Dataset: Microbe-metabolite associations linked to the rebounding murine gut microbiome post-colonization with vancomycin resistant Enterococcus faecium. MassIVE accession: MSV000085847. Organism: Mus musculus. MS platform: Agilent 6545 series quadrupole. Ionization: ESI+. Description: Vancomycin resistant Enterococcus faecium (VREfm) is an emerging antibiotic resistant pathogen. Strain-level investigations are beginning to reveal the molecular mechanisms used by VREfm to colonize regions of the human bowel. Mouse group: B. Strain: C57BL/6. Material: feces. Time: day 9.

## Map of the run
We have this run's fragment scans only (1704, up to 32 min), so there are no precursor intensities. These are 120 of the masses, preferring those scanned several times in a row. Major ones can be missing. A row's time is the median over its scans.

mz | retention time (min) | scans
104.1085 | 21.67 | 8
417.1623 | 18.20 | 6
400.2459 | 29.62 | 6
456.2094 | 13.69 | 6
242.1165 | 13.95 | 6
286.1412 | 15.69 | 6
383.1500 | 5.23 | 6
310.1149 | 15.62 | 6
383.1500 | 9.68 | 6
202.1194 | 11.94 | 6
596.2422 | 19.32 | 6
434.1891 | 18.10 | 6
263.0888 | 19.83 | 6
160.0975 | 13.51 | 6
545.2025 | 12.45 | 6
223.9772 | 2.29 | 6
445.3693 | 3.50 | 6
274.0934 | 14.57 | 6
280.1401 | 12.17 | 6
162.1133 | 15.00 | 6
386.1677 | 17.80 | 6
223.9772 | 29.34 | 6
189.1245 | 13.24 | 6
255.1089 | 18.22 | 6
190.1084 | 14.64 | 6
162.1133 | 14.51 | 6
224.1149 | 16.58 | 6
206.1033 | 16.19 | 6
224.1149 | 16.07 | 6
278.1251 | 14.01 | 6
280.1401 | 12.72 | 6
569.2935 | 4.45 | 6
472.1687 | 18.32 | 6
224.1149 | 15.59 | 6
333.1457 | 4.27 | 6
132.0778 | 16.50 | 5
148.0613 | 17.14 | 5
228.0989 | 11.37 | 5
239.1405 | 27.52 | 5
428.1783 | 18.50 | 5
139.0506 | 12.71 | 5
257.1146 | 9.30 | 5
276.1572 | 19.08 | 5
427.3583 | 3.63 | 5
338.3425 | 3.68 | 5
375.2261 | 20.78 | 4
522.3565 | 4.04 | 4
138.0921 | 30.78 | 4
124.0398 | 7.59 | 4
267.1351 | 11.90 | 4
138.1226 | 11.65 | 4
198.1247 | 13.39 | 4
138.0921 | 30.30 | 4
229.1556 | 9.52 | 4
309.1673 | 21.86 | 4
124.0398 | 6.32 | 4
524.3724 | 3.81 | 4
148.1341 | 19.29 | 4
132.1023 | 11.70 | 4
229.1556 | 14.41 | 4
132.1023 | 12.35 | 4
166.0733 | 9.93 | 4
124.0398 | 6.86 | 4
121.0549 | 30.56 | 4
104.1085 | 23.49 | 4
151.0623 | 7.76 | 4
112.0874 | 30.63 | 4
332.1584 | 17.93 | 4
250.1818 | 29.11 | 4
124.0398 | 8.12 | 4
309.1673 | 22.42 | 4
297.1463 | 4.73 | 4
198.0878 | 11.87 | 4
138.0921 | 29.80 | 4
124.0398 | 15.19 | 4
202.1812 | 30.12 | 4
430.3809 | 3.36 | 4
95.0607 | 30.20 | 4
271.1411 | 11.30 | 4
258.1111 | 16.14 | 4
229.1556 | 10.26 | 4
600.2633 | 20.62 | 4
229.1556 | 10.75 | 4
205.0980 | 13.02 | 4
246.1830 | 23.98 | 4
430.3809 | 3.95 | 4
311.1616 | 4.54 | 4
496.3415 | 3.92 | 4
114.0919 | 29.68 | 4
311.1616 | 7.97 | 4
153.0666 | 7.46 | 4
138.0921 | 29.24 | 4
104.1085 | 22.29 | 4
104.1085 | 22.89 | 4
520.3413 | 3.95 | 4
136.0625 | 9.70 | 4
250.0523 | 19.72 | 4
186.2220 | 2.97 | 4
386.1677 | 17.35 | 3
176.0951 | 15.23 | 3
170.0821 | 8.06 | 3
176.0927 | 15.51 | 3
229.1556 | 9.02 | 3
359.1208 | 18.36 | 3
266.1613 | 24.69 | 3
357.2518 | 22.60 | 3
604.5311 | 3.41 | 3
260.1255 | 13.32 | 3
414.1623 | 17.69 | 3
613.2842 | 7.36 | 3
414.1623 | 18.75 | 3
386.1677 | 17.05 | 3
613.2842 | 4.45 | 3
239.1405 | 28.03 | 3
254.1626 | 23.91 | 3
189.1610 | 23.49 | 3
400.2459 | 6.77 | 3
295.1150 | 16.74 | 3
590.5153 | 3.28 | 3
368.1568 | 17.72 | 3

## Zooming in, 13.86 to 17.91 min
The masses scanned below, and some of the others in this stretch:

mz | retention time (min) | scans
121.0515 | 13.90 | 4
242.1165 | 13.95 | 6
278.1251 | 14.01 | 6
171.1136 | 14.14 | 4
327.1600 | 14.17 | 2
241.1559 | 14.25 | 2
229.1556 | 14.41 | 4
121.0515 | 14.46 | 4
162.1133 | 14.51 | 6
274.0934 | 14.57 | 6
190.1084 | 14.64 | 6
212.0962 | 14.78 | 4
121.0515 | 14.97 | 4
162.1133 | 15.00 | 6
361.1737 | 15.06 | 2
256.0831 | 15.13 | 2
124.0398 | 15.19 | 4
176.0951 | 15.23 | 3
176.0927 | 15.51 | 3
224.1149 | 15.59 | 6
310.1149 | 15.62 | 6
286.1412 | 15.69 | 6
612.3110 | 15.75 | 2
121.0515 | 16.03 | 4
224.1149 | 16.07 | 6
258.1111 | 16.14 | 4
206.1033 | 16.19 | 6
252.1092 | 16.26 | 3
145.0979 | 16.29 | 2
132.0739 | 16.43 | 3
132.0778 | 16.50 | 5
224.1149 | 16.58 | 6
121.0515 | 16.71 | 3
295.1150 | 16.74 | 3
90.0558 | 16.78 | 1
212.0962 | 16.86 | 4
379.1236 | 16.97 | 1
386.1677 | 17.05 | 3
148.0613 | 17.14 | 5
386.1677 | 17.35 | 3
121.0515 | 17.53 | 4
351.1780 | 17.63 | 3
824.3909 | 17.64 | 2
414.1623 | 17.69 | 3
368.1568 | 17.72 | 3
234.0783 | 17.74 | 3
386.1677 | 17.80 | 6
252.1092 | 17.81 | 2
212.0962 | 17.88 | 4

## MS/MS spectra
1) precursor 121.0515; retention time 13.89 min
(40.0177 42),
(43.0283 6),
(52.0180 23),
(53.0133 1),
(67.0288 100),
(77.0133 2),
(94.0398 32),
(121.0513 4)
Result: Purine, C5H4N4, [M+H]+, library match (level 2). SMILES c1nc2cncnc2[nH]1. Belongs to Organoheterocyclic compounds > Imidazopyrimidines.
Peak formulas, by exact mass: 121.0513 C5H5N4+ precursor; 94.0398 C4H4N3+ (loss of HCN); 67.0288 C3H3N2+ (loss of C2H2N2); 52.0180 C3H2N+ (loss of C2H3N3); 40.0177 C2H2N+ (loss of C3H3N3)

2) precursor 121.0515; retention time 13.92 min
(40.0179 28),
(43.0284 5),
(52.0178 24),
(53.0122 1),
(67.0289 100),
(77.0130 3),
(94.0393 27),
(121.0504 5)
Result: Level 2: Purine | C5H4N4 | [M+H]+ | c1nc2cncnc2[nH]1. (Organoheterocyclic compounds / Imidazopyrimidines).
Peak formulas, by exact mass: 121.0504 C5H5N4+ precursor; 94.0393 C4H4N3+ (loss of HCN); 67.0289 C3H3N2+ (loss of C2H2N2); 52.0178 C3H2N+ (loss of C2H3N3); 40.0179 C2H2N+ (loss of C3H3N3)

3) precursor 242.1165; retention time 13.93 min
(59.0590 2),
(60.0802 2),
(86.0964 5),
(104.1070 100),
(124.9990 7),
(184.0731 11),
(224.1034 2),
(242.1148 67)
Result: Composition C8H21NO5P+; not identified further.
Peak formulas, by exact mass: 242.1148 C8H21NO5P+ precursor; 184.0731 C5H15NO4P+ (loss of C3H6O); 124.9990 C2H6O4P+; 104.1070 C5H14NO+; 86.0964 C5H12N+
Candidates, with the chance of each: C[N+](C)(C)CCOP(=O)(O)OCCCO as [M+H]+ 17%; CC(O)COP(=O)([O-])OCC[N+](C)(C)C as [M+H]+ (in silico) 10%; CC(CO)OP(=O)([O-])OCC[N+](C)(C)C as [M+H]+ (in silico) 5%; none of these 68%

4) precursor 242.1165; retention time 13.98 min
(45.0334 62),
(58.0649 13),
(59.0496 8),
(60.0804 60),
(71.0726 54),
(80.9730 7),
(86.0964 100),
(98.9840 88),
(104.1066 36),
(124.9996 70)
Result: Composition C8H21NO5P+; not identified further.
Peak formulas, by exact mass: 124.9996 C2H6O4P+; 104.1066 C5H14NO+; 98.9840 H4O4P+; 86.0964 C5H12N+; 80.9730 H2O3P+; 60.0804 C3H10N+; 59.0496 C3H7O+; 58.0649 C3H8N+; 45.0334 C2H5O+
Candidates, with the chance of each: C[N+](C)(C)CCOP(=O)(O)OCCCO as [M]+ 19%; CC(O)COP(=O)([O-])OCC[N+](C)(C)C as [M]+ (in silico) 9%; none of these 72%

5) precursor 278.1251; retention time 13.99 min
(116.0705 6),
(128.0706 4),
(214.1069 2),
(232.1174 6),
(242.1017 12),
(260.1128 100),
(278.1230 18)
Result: C11H20NO7+; most likely C11H19NO7 as [M+H]+. No structure assigned. Class: Carboxylic acids and derivatives.
Peak formulas, by exact mass: 278.1230 C11H20NO7+ precursor; 260.1128 C11H18NO6+ (loss of H2O); 242.1017 C11H16NO5+ (loss of 2 H2O); 232.1174 C10H18NO5+ (loss of CH2O2); 128.0706 C6H10NO2+; 116.0705 C5H10NO2+
Candidates for C11H19NO7 [M+H]+, with the chance of each: N-(1-Deoxy-1-fructosyl)proline, O=C(O)C1CCCN1CC1(O)OC(CO)C(O)C1O 27%; O=C(O)C1CCCN1CC1(O)OCC(O)C(O)C1O 16%; O=C(OCC1OC(O)C(O)C(O)C1O)C1CCCN1 4%; O=CC(O)C(O)C(O)C(O)CN1CCCC1C(=O)O (in silico) 4%; none of these 49%

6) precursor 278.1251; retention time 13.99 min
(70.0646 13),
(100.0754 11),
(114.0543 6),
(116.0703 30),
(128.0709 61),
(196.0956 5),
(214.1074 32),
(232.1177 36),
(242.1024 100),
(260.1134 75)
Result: C11H20NO7+; most likely C11H19NO7 as [M+H]+. No structure assigned. Class: Carboxylic acids and derivatives.
Peak formulas, by exact mass: 242.1024 C11H16NO5+ (loss of 2 H2O); 232.1177 C10H18NO5+ (loss of CH2O2); 214.1074 C10H16NO4+ (loss of CH2O2 + H2O); 196.0956 C10H14NO3+; 128.0709 C6H10NO2+; 116.0703 C5H10NO2+; 114.0543 C5H8NO2+; 100.0754 C5H10NO+; 70.0646 C4H8N+
Candidates for C11H19NO7 [M+H]+, with the chance of each: N-(1-Deoxy-1-fructosyl)proline, O=C(O)C1CCCN1CC1(O)OC(CO)C(O)C1O 27%; O=C(O)C1CCCN1CC1(O)OCC(O)C(O)C1O 16%; O=C(OCC1OC(O)C(O)C(O)C1O)C1CCCN1 4%; O=CC(O)C(O)C(O)C(O)CN1CCCC1C(=O)O (in silico) 4%; none of these 49%

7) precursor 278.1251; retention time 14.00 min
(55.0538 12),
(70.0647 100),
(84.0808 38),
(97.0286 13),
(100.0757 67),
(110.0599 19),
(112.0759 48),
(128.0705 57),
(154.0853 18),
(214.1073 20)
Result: C11H20NO7+; most likely C11H19NO7 as [M+H]+. No structure assigned. Class: Carboxylic acids and derivatives.
Peak formulas, by exact mass: 214.1073 C10H16NO4+ (loss of CH2O2 + H2O); 154.0853 C8H12NO2+; 128.0705 C6H10NO2+; 112.0759 C6H10NO+; 110.0599 C6H8NO+; 100.0757 C5H10NO+; 97.0286 C5H5O2+; 84.0808 C5H10N+; 70.0647 C4H8N+; 55.0538 C4H7+
Candidates for C11H19NO7 [M+H]+, with the chance of each: O=C(CN1CCCC1C(=O)O)C(O)C(O)C(O)CO 18%; O=C(O)C1CCCN1CC1(O)OCC(O)C(O)C1O 13%; N-(1-Deoxy-1-fructosyl)proline, O=C(O)C1CCCN1CC1(O)OC(CO)C(O)C1O 8%; O=C(O)C1CCCN1C1C(O)OC(CO)C(O)C1O 3%; none of these 58%

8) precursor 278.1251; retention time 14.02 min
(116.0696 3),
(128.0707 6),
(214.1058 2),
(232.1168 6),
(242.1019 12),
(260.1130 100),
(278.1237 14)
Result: C11H20NO7+; most likely C11H19NO7 as [M+H]+. No structure assigned. Class: Carboxylic acids and derivatives.
Peak formulas, by exact mass: 278.1237 C11H20NO7+ precursor; 260.1130 C11H18NO6+ (loss of H2O); 242.1019 C11H16NO5+ (loss of 2 H2O); 232.1168 C10H18NO5+ (loss of CH2O2); 128.0707 C6H10NO2+
Candidates for C11H19NO7 [M+H]+, with the chance of each: N-(1-Deoxy-1-fructosyl)proline, O=C(O)C1CCCN1CC1(O)OC(CO)C(O)C1O 27%; O=C(O)C1CCCN1CC1(O)OCC(O)C(O)C1O 16%; O=C(OCC1OC(O)C(O)C(O)C1O)C1CCCN1 4%; O=CC(O)C(O)C(O)C(O)CN1CCCC1C(=O)O (in silico) 4%; none of these 49%

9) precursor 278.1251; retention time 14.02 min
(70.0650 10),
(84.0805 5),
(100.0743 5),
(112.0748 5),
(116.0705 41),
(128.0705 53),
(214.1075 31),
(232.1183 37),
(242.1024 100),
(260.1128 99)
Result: C11H20NO7+; most likely C11H19NO7 as [M+H]+. No structure assigned. Class: Carboxylic acids and derivatives.
Peak formulas, by exact mass: 260.1128 C11H18NO6+ (loss of H2O); 242.1024 C11H16NO5+ (loss of 2 H2O); 232.1183 C10H18NO5+ (loss of CH2O2); 214.1075 C10H16NO4+ (loss of CH2O2 + H2O); 128.0705 C6H10NO2+; 116.0705 C5H10NO2+; 112.0748 C6H10NO+; 84.0805 C5H10N+; 70.0650 C4H8N+
Candidates for C11H19NO7 [M+H]+, with the chance of each: N-(1-Deoxy-1-fructosyl)proline, O=C(O)C1CCCN1CC1(O)OC(CO)C(O)C1O 27%; O=C(O)C1CCCN1CC1(O)OCC(O)C(O)C1O 16%; O=C(OCC1OC(O)C(O)C(O)C1O)C1CCCN1 4%; O=CC(O)C(O)C(O)C(O)CN1CCCC1C(=O)O (in silico) 4%; none of these 49%

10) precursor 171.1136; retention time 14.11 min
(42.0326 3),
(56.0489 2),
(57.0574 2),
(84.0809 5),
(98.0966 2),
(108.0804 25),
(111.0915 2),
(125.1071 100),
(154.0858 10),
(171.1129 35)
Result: C8H15N2O2+; most likely C8H14N2O2 as [M+H]+. No structure assigned. Class: Carboxylic acids and derivatives.
Peak formulas, by exact mass: 171.1129 C8H15N2O2+ precursor; 154.0858 C8H12NO2+ (loss of NH3); 125.1071 C7H13N2+ (loss of CH2O2); 108.0804 C7H10N+ (loss of CH5NO2); 84.0809 C5H10N+ (loss of C3H5NO2)

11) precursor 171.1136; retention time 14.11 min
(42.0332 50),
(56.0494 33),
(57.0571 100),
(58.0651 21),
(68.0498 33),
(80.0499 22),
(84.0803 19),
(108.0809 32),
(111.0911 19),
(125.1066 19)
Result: Composition C8H15N2O2+; not identified further.
Peak formulas, by exact mass: 125.1066 C7H13N2+ (loss of CH2O2); 111.0911 C6H11N2+ (loss of C2H4O2); 108.0809 C7H10N+ (loss of CH5NO2); 84.0803 C5H10N+ (loss of C3H5NO2); 80.0499 C5H6N+ (loss of C3H9NO2); 68.0498 C4H6N+; 58.0651 C3H8N+; 56.0494 C3H6N+; 42.0332 C2H4N+

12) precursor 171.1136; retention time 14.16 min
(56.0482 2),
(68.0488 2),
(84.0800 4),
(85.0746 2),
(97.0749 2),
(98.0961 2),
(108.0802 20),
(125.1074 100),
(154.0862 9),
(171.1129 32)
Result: C8H15N2O2+; most likely C8H14N2O2 as [M+H]+. No structure assigned. Class: Carboxylic acids and derivatives.
Peak formulas, by exact mass: 171.1129 C8H15N2O2+ precursor; 154.0862 C8H12NO2+ (loss of NH3); 125.1074 C7H13N2+ (loss of CH2O2); 108.0802 C7H10N+ (loss of CH5NO2)

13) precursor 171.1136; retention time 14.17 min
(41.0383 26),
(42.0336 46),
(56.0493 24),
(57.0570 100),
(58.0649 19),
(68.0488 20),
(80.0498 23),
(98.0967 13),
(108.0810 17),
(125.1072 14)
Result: C8H15N2O2+; most likely C8H14N2O2 as [M+H]+. No structure assigned.
Peak formulas, by exact mass: 125.1072 C7H13N2+ (loss of CH2O2); 108.0810 C7H10N+ (loss of CH5NO2); 98.0967 C6H12N+ (loss of C2H3NO2); 80.0498 C5H6N+ (loss of C3H9NO2); 68.0488 C4H6N+; 58.0649 C3H8N+; 56.0493 C3H6N+; 42.0336 C2H4N+; 41.0383 C3H5+

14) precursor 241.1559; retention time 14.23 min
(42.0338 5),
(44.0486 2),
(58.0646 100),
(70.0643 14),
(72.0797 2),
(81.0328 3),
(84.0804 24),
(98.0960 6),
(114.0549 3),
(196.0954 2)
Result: Composition C12H21N2O3+; not identified further. Class: Carboxylic acids and derivatives.
Peak formulas, by exact mass: 98.0960 C6H12N+; 84.0804 C5H10N+; 70.0643 C4H8N+; 58.0646 C3H8N+; 42.0338 C2H4N+

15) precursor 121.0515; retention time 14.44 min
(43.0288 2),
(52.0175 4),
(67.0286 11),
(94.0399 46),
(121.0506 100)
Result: [M+H]+ of C5H4N4, probably Purine, c1ncc2nc[nH]c2n1.
Peak formulas, by exact mass: 121.0506 C5H5N4+ precursor; 94.0399 C4H4N3+ (loss of HCN); 67.0286 C3H3N2+ (loss of C2H2N2); 52.0175 C3H2N+ (loss of C2H3N3)
Candidates for C5H4N4 [M+H]+, with the chance of each: Purine, c1ncc2nc[nH]c2n1 86%; none of these 14%

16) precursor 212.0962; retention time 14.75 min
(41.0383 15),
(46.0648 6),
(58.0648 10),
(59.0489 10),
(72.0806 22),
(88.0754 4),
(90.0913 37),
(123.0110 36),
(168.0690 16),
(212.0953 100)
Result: Composition C7H18NO4S+; not identified further. Class: Organic sulfonic acids and derivatives.
Peak formulas, by exact mass: 212.0953 C7H18NO4S+ precursor; 168.0690 C5H14NO3S+ (loss of C2H4O); 123.0110 C3H7O3S+ (loss of C4H11NO); 90.0913 C4H12NO+; 88.0754 C4H10NO+; 72.0806 C4H10N+; 59.0489 C3H7O+; 58.0648 C3H8N+; 46.0648 C2H8N+; 41.0383 C3H5+

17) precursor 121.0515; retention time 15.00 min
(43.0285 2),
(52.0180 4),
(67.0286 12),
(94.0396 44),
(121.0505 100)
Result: [M+H]+ of C5H4N4, probably Purine, c1ncc2nc[nH]c2n1.
Peak formulas, by exact mass: 121.0505 C5H5N4+ precursor; 94.0396 C4H4N3+ (loss of HCN); 67.0286 C3H3N2+ (loss of C2H2N2); 52.0180 C3H2N+ (loss of C2H3N3)
Candidates for C5H4N4 [M+H]+, with the chance of each: Purine, c1ncc2nc[nH]c2n1 86%; none of these 14%

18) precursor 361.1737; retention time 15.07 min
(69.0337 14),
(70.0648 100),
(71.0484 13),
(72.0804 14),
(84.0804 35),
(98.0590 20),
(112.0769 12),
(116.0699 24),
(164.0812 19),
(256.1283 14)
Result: Ion formula probably C14H25N4O7+.
Peak formulas, by exact mass: 256.1283 C11H18N3O4+; 164.0812 C8H10N3O+; 116.0699 C5H10NO2+; 98.0590 C5H8NO+; 84.0804 C5H10N+; 72.0804 C4H10N+; 71.0484 C4H7O+; 70.0648 C4H8N+; 69.0337 C4H5O+
Candidates for C14H24N4O7 [M+H]+, with the chance of each: CC(=O)NC(CCCN=C1NC(=O)C(CC(O)C(O)CO)N1)C(=O)O (in silico) 17%; none of these 83%

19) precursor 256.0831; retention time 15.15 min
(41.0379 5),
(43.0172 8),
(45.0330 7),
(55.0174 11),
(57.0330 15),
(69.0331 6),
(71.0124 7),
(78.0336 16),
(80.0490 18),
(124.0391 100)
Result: [M]+ of C11H14NO6, probably ribosylnicotinic acid, O=C([O-])c1ccc[n+](C2OC(CO)C(O)C2O)c1. Class: Organooxygen compounds.
Peak formulas, by exact mass: 124.0391 C6H6NO2+ from *[n+]1cccc(C(=O)[O-])c1; 80.0490 C5H6N+; 78.0336 C5H4N+; 71.0124 C3H3O2+; 69.0331 C4H5O+; 57.0330 C3H5O+; 55.0174 C3H3O+; 45.0330 C2H5O+; 43.0172 C2H3O+; 41.0379 C3H5+
Candidates, with the chance of each: ribosylnicotinic acid, O=C([O-])c1ccc[n+](C2OC(CO)C(O)C2O)c1 as [M]+ 79%; O=C([O-])c1ccc[n+](C2OCC(O)C(O)C2O)c1 as [M+H]+ 4%; none of these 17%

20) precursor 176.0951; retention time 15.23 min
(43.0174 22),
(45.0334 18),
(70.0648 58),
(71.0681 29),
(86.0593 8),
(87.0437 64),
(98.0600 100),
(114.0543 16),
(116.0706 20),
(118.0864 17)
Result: By mass alone: 70.0648 C4H8N+. Often a marker: 70.0648 (proline immonium); isomers are possible. No confident formula. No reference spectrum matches.

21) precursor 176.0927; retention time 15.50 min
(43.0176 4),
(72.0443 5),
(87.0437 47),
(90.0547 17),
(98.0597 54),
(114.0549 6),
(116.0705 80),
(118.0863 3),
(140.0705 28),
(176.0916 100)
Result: [M+H]+ of C7H13NO4, probably Spermidic acid, O=C(O)CCCNCCC(=O)O. Class: Carboxylic acids and derivatives.
Peak formulas, by exact mass: 176.0916 C7H14NO4+ precursor; 140.0705 C7H10NO2+ (loss of 2 H2O); 116.0705 C5H10NO2+ (loss of C2H4O2); 114.0549 C5H8NO2+ (loss of C2H6O2); 98.0597 C5H8NO+ (loss of C2H6O3); 90.0547 C3H8NO2+ (loss of C4H6O2); 87.0437 C4H7O2+ from *CCCC(=O)O; 72.0443 C3H6NO+; 43.0176 C2H3O+
Candidates for C7H13NO4 [M+H]+, with the chance of each: Spermidic acid, O=C(O)CCCNCCC(=O)O 71%; none of these 29%

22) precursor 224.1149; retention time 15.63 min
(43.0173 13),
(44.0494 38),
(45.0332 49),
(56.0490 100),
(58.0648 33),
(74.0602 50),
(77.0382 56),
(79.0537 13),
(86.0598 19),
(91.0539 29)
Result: Ion formula probably C8H18NO6+. This scan alone may not settle the call.
Peak formulas, by exact mass: 91.0539 C7H7+; 86.0598 C4H8NO+; 79.0537 C6H7+; 77.0382 C6H5+; 74.0602 C3H8NO+; 58.0648 C3H8N+; 56.0490 C3H6N+; 45.0332 C2H5O+; 44.0494 C2H6N+; 43.0173 C2H3O+

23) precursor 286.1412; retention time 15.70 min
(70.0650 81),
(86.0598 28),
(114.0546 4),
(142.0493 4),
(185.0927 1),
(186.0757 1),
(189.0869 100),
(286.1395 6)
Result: Likely O=C(O)CNC(=O)C1CC(O)CN1C(=O)C1CCCN1 or a close isomer (C12H19N3O5, [M+H]+). Class: Carboxylic acids and derivatives.
Peak formulas, by exact mass: 286.1395 C12H20N3O5+ precursor; 189.0869 C7H13N2O4+ (loss of C5H7NO); 142.0493 C6H8NO3+; 114.0546 C5H8NO2+; 86.0598 C4H8NO+; 70.0650 C4H8N+

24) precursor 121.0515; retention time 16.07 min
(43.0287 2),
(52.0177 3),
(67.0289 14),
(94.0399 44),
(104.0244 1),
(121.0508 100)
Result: [M+H]+ of C5H4N4, probably Purine, c1ncc2nc[nH]c2n1.
Peak formulas, by exact mass: 121.0508 C5H5N4+ precursor; 94.0399 C4H4N3+ (loss of HCN); 67.0289 C3H3N2+ (loss of C2H2N2); 52.0177 C3H2N+ (loss of C2H3N3)
Candidates for C5H4N4 [M+H]+, with the chance of each: Purine, c1ncc2nc[nH]c2n1 86%; none of these 14%

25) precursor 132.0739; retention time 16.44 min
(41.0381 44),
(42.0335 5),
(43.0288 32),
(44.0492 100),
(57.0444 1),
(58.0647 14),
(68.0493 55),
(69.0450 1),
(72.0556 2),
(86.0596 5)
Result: No confident formula. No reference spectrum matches.

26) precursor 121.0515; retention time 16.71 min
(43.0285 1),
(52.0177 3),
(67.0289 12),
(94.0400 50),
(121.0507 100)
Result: [M+H]+ of C5H4N4, probably Purine, c1ncc2nc[nH]c2n1.
Peak formulas, by exact mass: 121.0507 C5H5N4+ precursor; 94.0400 C4H4N3+ (loss of HCN); 67.0289 C3H3N2+ (loss of C2H2N2); 52.0177 C3H2N+ (loss of C2H3N3)
Candidates for C5H4N4 [M+H]+, with the chance of each: Purine, c1ncc2nc[nH]c2n1 86%; none of these 14%

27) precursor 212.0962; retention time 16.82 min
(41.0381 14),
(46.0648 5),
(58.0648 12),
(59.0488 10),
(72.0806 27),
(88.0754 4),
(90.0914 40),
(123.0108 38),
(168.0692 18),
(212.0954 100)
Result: Composition C7H18NO4S+; not identified further. Class: Organic sulfonic acids and derivatives.
Peak formulas, by exact mass: 212.0954 C7H18NO4S+ precursor; 168.0692 C5H14NO3S+ (loss of C2H4O); 123.0108 C3H7O3S+ (loss of C4H11NO); 90.0914 C4H12NO+; 88.0754 C4H10NO+; 72.0806 C4H10N+; 59.0488 C3H7O+; 58.0648 C3H8N+; 46.0648 C2H8N+; 41.0381 C3H5+

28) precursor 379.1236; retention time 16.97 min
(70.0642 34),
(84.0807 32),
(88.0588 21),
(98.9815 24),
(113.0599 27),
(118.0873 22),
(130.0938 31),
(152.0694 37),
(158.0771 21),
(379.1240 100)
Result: By mass alone: 113.0599 C6H9O2+, 84.0807 C5H10N+. Often a marker: 84.0807 (lysine or pipecolate immonium); isomers are possible. No confident formula. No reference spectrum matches.

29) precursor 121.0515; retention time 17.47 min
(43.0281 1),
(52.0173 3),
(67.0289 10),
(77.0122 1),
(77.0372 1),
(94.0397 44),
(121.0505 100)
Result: [M+H]+ of C5H4N4, probably Purine, c1ncc2nc[nH]c2n1.
Peak formulas, by exact mass: 121.0505 C5H5N4+ precursor; 94.0397 C4H4N3+ (loss of HCN); 67.0289 C3H3N2+ (loss of C2H2N2); 52.0173 C3H2N+ (loss of C2H3N3)
Candidates for C5H4N4 [M+H]+, with the chance of each: Purine, c1ncc2nc[nH]c2n1 86%; none of these 14%

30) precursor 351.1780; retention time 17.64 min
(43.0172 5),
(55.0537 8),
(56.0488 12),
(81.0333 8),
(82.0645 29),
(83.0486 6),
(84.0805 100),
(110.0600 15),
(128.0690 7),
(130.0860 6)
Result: C14H27N2O8+; most likely C14H26N2O8 as [M+H]+. No structure assigned.
Peak formulas, by exact mass: 130.0860 C6H12NO2+; 110.0600 C6H8NO+; 84.0805 C5H10N+; 83.0486 C5H7O+; 82.0645 C5H8N+; 81.0333 C5H5O+; 56.0488 C3H6N+; 55.0537 C4H7+; 43.0172 C2H3O+

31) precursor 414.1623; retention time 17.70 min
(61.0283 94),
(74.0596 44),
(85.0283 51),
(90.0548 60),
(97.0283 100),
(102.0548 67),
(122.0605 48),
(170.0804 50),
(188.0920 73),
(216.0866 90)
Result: C15H28NO12+; most likely C15H27NO12 as [M+H]+. No structure assigned.
Peak formulas, by exact mass: 216.0866 C9H14NO5+; 188.0920 C8H14NO4+; 170.0804 C8H12NO3+; 122.0605 C7H8NO+; 102.0548 C4H8NO2+; 97.0283 C5H5O2+; 90.0548 C3H8NO2+; 85.0283 C4H5O2+; 74.0596 C3H8NO+; 61.0283 C2H5O2+

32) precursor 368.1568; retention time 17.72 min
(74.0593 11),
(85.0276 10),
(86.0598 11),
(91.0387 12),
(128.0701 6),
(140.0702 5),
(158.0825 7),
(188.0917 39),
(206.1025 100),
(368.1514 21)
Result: Ion formula probably C14H26NO10+.
Peak formulas, by exact mass: 368.1514 C14H26NO10+ precursor; 206.1025 C8H16NO5+; 188.0917 C8H14NO4+; 140.0702 C7H10NO2+; 128.0701 C6H10NO2+; 91.0387 C3H7O3+; 86.0598 C4H8NO+; 85.0276 C4H5O2+; 74.0593 C3H8NO+

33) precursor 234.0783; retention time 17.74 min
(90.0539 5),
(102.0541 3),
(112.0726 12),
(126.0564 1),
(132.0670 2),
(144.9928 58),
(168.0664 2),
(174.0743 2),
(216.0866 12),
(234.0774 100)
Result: C7H17NNaO4S+; most likely C7H17NO4S as [M+Na]+. No structure assigned. Class: Organic sulfonic acids and derivatives. This scan alone may not settle the call.
Peak formulas, by exact mass: 234.0774 C7H17NNaO4S+ precursor; 144.9928 C3H6NaO3S+ (loss of C4H11NO); 112.0726 C4H11NNaO+; 102.0541 C4H8NO2+; 90.0539 C3H8NO2+
Candidates for C7H17NO4S [M+Na]+, with the chance of each: C[N+](C)(CCO)CCCS(=O)(=O)[O-] 19%; none of these 81%

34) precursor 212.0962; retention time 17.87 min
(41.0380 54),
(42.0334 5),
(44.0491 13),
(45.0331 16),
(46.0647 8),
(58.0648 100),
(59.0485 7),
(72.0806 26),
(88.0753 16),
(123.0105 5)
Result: [M]+ of C7H18NO4S, probably C[N+](C)(CCO)CCCS(=O)(=O)[O-]. Class: Organic sulfonic acids and derivatives.
Peak formulas, by exact mass: 123.0105 C3H7O3S+ (loss of C4H11NO); 88.0753 C4H10NO+; 72.0806 C4H10N+; 59.0485 C3H7O+; 58.0648 C3H8N+ dimethyliminium; 46.0647 C2H8N+; 45.0331 C2H5O+; 44.0491 C2H6N+; 42.0334 C2H4N+; 41.0380 C3H5+
Candidates for C7H17NO4S [M]+, with the chance of each: C[N+](C)(CCO)CCCS(=O)(=O)[O-] 81%; none of these 19%

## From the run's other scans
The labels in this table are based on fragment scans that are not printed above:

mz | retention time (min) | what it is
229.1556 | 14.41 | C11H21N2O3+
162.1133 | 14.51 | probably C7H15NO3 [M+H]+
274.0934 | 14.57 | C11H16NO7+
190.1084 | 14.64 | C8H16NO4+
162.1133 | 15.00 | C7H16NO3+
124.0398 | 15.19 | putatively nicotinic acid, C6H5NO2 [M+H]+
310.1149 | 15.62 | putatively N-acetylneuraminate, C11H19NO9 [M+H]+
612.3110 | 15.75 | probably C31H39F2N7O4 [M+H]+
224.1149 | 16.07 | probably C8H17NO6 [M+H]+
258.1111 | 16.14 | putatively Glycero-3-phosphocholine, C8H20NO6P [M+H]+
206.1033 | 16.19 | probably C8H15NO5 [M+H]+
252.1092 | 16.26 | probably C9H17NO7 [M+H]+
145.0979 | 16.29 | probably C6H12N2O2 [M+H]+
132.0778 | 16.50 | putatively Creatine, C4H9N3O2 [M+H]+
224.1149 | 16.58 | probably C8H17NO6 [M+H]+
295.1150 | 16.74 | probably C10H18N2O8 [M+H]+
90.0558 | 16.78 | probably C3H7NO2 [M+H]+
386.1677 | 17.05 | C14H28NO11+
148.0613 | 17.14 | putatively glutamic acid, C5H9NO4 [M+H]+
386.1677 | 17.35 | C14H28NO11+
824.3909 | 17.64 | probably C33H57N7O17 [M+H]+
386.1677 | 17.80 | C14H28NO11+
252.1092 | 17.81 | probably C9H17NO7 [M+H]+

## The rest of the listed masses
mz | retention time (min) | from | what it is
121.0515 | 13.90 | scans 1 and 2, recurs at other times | putatively Purine, C5H4N4 [M+H]+ (perhaps background, or a peak's tail)
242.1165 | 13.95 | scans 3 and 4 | C8H21NO5P+
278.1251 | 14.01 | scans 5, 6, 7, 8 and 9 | probably C11H19NO7 [M+H]+
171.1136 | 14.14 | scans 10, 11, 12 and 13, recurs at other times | probably C8H14N2O2 [M+H]+ (perhaps background, or a peak's tail)
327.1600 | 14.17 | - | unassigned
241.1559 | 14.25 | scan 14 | C12H21N2O3+
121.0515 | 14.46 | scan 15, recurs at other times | likely Purine, C5H4N4 [M+H]+ (perhaps background, or a peak's tail)
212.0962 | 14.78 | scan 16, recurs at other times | C7H18NO4S+ (perhaps background, or a peak's tail)
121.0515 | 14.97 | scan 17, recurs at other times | likely Purine, C5H4N4 [M+H]+ (perhaps background, or a peak's tail)
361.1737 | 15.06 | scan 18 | tentatively C14H25N4O7+
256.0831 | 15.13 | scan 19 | likely ribosylnicotinic acid, C11H14NO6 [M]+
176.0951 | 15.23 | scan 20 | unassigned
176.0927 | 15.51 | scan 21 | likely Spermidic acid, C7H13NO4 [M+H]+
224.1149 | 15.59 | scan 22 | tentatively C8H18NO6+
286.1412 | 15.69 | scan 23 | likely O=C(O)CNC(=O)C1CC(O)CN1C(=O)C1CCCN1 or an isomer, C12H19N3O5 [M+H]+
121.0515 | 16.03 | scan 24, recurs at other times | likely Purine, C5H4N4 [M+H]+ (perhaps background, or a peak's tail)
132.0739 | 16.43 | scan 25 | unassigned
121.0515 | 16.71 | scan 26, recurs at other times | likely Purine, C5H4N4 [M+H]+ (perhaps background, or a peak's tail)
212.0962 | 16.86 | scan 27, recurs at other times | C7H18NO4S+ (perhaps background, or a peak's tail)
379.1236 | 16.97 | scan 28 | unassigned
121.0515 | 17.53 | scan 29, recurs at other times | likely Purine, C5H4N4 [M+H]+ (perhaps background, or a peak's tail)
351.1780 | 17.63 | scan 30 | probably C14H26N2O8 [M+H]+
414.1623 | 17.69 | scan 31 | probably C15H27NO12 [M+H]+
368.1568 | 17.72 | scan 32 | tentatively C14H26NO10+
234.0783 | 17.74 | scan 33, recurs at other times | probably C7H17NO4S [M+Na]+ (perhaps background, or a peak's tail)
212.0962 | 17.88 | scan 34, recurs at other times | likely C[N+](C)(CCO)CCCS(=O)(=O)[O-], C7H18NO4S [M]+, usually a lab contaminant (perhaps background, or a peak's tail)